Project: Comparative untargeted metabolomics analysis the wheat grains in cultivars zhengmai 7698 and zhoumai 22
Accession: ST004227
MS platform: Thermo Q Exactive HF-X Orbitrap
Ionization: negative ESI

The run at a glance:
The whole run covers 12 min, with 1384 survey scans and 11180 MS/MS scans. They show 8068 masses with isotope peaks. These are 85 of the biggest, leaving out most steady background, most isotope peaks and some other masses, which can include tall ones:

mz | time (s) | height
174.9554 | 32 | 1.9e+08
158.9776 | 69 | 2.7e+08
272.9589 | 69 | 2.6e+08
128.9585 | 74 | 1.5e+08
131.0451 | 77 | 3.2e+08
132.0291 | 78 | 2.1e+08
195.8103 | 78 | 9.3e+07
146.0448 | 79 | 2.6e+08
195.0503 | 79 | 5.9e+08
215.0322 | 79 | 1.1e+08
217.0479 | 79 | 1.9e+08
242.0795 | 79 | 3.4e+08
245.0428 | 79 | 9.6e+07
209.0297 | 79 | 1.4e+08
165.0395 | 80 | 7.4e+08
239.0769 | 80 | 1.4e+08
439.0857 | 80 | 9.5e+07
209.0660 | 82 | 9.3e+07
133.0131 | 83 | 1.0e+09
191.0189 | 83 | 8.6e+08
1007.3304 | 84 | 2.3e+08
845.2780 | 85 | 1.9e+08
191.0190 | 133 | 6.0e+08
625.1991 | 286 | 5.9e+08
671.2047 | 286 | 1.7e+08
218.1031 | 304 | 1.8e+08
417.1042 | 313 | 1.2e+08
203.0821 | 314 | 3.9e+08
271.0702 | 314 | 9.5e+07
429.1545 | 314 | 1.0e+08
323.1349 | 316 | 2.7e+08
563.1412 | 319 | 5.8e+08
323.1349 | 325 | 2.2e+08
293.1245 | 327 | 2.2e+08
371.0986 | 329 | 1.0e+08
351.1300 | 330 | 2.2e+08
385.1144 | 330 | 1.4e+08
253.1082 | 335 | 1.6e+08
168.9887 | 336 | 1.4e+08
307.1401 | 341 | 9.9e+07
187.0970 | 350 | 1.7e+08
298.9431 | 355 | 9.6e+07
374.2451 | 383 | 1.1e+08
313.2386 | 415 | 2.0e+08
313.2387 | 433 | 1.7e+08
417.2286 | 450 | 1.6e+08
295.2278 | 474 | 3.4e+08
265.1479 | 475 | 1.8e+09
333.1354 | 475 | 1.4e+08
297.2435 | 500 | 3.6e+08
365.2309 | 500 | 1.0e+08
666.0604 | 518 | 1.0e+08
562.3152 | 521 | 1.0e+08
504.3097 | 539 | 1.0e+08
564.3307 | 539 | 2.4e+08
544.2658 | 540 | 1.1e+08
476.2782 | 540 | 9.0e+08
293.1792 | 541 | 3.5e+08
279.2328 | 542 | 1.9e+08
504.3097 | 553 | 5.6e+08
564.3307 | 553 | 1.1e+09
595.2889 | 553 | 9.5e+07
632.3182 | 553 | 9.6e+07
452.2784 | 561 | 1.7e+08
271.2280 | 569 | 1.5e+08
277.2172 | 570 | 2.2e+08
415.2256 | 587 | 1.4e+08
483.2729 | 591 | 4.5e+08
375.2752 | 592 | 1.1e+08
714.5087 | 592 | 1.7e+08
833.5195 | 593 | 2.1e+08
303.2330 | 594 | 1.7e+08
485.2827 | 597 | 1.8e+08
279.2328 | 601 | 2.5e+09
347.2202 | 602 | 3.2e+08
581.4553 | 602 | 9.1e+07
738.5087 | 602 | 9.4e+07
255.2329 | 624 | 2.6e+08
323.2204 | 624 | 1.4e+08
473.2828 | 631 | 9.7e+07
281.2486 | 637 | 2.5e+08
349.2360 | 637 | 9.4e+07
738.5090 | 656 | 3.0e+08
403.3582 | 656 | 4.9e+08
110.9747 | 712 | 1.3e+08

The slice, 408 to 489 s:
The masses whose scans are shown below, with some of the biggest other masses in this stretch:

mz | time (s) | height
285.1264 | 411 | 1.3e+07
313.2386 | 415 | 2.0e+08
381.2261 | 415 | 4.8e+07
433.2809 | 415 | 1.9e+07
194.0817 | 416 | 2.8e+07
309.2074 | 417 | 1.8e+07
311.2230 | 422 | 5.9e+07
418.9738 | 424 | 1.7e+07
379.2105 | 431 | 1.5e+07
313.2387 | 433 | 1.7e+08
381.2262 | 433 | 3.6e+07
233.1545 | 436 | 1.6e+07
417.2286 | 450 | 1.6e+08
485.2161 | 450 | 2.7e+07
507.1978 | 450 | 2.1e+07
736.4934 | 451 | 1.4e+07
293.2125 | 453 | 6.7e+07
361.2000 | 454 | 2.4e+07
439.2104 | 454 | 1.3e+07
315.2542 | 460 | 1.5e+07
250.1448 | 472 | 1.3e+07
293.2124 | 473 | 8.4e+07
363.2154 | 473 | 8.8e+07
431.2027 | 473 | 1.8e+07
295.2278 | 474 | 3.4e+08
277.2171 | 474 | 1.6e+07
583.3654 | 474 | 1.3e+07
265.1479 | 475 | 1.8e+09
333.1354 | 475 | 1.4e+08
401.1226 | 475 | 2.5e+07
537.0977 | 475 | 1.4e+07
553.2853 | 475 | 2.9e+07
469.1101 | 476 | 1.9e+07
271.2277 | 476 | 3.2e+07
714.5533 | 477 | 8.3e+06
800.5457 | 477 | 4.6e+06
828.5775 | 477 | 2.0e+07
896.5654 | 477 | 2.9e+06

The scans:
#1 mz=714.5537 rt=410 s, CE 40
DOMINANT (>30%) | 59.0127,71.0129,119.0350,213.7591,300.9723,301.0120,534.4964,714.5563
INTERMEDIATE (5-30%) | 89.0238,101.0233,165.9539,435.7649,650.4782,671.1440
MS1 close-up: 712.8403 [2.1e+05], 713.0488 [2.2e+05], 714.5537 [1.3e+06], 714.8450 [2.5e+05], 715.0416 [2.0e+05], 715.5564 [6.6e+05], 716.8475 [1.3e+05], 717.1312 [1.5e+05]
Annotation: Probably HexCer 34:1;O3, C40H77NO9, as [M-H]-. This scan alone may not settle the call.
Annotated peaks:
59.0127 C2H3O2-
71.0129 C3H3O2-
89.0238 C3H5O3-
101.0233 C4H5O3-
119.0350 C4H7O4-
714.5563 precursor

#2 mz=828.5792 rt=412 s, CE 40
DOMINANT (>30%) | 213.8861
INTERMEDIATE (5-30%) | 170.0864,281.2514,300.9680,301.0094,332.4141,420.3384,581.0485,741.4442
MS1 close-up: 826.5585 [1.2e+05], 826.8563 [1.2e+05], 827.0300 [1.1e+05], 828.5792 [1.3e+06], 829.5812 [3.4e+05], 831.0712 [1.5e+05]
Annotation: Tentative composition C45H83NO10P-. This scan alone may not settle the call. Much of the strong signal is not assigned to this ion.

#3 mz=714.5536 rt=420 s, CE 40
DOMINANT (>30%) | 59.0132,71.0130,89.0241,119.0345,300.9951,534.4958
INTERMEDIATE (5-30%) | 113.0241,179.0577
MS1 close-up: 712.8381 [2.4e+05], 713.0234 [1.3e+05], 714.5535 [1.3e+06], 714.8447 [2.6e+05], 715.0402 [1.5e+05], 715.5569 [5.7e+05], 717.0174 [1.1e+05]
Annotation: C40H76NO9-; most likely C40H77NO9 as [M-H]-. No structure assigned.
Annotated peaks:
59.0132 C2H3O2-
71.0130 C3H3O2-
89.0241 C3H5O3-
113.0241 C5H5O3-
119.0345 C4H7O4-
179.0577 C9H9NO3-•

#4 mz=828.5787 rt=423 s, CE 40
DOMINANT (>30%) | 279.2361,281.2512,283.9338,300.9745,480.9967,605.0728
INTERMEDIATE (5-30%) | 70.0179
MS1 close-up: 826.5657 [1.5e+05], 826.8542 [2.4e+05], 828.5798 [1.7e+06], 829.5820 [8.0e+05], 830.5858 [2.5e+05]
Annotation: Tentative composition C45H83NO10P-. This scan alone may not settle the call.

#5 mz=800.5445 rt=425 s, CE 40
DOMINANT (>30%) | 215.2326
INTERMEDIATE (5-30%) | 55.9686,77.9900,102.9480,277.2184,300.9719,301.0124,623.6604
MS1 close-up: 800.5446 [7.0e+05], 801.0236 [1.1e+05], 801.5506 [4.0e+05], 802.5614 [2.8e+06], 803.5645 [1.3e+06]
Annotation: Tentative composition C43H79NO10P-. Much of the strong signal is not assigned to this ion.

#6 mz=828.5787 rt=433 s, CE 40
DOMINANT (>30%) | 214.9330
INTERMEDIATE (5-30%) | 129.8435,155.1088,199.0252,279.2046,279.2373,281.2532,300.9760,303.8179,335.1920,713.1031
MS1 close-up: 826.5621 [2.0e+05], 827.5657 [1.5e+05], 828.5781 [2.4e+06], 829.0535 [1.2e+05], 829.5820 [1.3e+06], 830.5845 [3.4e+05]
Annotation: Tentative composition C45H83NO10P-. This scan alone may not settle the call. Much of the strong signal is not assigned to this ion.

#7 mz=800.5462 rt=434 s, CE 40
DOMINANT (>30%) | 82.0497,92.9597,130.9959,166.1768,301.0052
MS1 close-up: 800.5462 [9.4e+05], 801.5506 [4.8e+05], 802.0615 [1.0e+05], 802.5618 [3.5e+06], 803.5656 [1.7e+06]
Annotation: Tentative composition C43H79NO10P-. This scan alone may not settle the call.

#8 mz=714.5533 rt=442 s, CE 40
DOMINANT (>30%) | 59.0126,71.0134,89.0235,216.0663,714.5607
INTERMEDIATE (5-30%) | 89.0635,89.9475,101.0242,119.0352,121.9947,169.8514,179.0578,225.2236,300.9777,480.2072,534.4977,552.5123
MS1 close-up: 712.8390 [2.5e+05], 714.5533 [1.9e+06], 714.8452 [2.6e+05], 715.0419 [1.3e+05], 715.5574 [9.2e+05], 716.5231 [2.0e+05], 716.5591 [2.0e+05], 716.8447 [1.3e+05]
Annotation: Tentative composition C40H76NO9-. This scan alone may not settle the call.
Annotated peaks:
59.0126 C2H3O2-
71.0134 C3H3O2-
89.0235 C3H5O3-
101.0242 C4H5O3-
179.0578 C9H9NO3-•
552.5123 C38H66NO-

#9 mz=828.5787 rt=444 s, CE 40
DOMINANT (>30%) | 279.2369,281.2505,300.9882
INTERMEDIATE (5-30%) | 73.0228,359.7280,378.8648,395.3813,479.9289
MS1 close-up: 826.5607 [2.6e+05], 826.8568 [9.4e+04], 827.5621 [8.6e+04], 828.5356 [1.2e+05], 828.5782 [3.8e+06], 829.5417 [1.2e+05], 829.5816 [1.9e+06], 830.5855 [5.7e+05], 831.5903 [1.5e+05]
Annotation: Tentative composition C45H83NO10P-. This scan alone may not settle the call.

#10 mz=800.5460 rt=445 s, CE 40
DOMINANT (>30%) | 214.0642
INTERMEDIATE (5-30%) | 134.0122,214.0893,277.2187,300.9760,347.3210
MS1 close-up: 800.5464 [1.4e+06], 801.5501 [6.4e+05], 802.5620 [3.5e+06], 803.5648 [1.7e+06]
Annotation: A weak lead: PC 34:3, C42H78NO8P, [M+HCOO]-.

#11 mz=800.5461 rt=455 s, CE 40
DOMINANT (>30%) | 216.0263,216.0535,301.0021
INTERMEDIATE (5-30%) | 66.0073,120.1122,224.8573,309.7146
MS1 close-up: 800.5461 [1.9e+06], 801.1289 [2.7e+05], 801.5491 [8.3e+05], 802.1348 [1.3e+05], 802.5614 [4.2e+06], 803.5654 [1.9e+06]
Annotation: A weak lead: PC 34:3, C42H78NO8P, [M+HCOO]-. This scan alone may not settle the call.
Annotated peaks:
216.0263 C4H11NO7P-
216.0535 C9H13O4P-•

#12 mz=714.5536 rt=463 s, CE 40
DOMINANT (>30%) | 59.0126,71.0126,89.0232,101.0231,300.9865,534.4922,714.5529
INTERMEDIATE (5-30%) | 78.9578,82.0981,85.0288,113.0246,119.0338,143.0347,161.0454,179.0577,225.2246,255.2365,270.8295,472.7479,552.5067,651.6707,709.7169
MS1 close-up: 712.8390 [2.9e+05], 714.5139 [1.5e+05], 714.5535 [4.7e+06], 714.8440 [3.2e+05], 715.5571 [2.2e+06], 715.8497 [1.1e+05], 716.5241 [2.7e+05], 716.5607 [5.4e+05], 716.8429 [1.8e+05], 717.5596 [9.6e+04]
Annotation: A weak lead: HexCer 34:1;O3, C40H77NO9, [M-H]-. This scan alone may not settle the call.
Annotated peaks:
59.0126 C2H3O2-
71.0126 C3H3O2-
85.0288 C4H5O2-
89.0232 C3H5O3-
101.0231 C4H5O3-
113.0246 C5H5O3-
119.0338 C4H7O4-
143.0347 C6H7O4-
161.0454 C6H9O5-
179.0577 C9H9NO3-•
714.5529 precursor

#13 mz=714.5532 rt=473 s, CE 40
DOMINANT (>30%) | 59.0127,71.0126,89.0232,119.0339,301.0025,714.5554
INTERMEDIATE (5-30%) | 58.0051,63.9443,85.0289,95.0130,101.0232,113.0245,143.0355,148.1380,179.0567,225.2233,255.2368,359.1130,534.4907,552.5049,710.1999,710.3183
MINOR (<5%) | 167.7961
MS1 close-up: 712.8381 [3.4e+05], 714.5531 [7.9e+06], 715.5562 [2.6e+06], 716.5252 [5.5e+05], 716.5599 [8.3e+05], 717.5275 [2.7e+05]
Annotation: C40H76NO9-; most likely C40H77NO9 as [M-H]-. No structure assigned.
Annotated peaks:
59.0127 C2H3O2-
71.0126 C3H3O2-
85.0289 C4H5O2-
89.0232 C3H5O3-
95.0130 C5H3O2-
101.0232 C4H5O3-
113.0245 C5H5O3-
119.0339 C4H7O4-
179.0567 C9H9NO3-•
714.5554 precursor

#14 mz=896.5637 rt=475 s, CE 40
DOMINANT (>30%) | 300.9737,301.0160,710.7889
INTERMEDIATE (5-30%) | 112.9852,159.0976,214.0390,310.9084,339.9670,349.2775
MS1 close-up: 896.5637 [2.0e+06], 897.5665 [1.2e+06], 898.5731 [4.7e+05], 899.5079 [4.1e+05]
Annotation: Tentative composition C46H84NNaO12P-. Another ion of the same compound would help confirm this.
Annotated peaks:
112.9852 C2H2NaO4-
300.9737 C10H6O9P-
339.9670 C6H8NNaO12P-

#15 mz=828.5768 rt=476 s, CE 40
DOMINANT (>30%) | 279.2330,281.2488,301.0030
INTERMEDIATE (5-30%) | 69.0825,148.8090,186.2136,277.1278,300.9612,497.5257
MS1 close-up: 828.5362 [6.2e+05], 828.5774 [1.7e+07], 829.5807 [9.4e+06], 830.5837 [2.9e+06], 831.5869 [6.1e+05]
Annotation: Tentative composition C45H83NO10P-.

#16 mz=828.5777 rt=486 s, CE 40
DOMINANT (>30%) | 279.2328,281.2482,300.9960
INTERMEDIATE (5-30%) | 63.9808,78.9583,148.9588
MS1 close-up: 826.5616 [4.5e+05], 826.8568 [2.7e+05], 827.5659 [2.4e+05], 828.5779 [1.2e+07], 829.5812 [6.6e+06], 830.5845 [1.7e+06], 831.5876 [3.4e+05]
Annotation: Composition C45H83NO10P-; not identified further.

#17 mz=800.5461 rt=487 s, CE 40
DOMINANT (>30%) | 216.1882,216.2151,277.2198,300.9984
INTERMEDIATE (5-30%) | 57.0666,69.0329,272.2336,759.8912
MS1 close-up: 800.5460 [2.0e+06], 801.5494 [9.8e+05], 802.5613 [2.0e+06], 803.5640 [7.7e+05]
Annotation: Tentative composition C43H79NO10P-. Much of the strong signal is not assigned to this ion.

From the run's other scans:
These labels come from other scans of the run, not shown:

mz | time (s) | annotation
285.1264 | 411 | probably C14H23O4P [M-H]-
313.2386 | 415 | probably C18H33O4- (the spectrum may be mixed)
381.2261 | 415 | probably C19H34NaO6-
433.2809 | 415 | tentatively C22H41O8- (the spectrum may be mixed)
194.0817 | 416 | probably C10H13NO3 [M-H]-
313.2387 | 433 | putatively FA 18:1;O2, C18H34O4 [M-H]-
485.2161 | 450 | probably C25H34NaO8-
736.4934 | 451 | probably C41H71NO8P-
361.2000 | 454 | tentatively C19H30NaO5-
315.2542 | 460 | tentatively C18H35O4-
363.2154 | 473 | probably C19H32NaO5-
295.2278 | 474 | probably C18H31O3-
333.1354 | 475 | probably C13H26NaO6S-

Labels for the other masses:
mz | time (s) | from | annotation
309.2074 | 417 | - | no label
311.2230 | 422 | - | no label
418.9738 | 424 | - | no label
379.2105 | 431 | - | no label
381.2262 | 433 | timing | probably [M-H+HCOONa]- of the molecule that gives 313.2387 (putatively FA 18:1;O2)
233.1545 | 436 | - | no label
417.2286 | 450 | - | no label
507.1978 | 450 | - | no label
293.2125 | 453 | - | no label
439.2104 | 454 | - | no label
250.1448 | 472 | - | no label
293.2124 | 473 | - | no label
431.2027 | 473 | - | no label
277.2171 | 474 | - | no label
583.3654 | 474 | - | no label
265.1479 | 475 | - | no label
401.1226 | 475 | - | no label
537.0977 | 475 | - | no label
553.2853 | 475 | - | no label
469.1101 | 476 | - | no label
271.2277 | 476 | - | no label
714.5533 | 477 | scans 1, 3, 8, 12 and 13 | likely HexCer 34:1;O3, C40H77NO9 [M-H]-
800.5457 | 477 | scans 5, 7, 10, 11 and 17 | tentatively PC 34:3, C42H78NO8P [M+HCOO]-
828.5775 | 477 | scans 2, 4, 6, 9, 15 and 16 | tentatively C45H83NO10P- (the spectrum may be mixed)
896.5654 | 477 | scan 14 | tentatively C46H84NNaO12P-

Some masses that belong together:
- At 433 s, 2 masses probably come from one molecule, putatively FA 18:1;O2 (C18H34O4): 313.2387 [M-H]- and 381.2262 [M-H+HCOONa]-.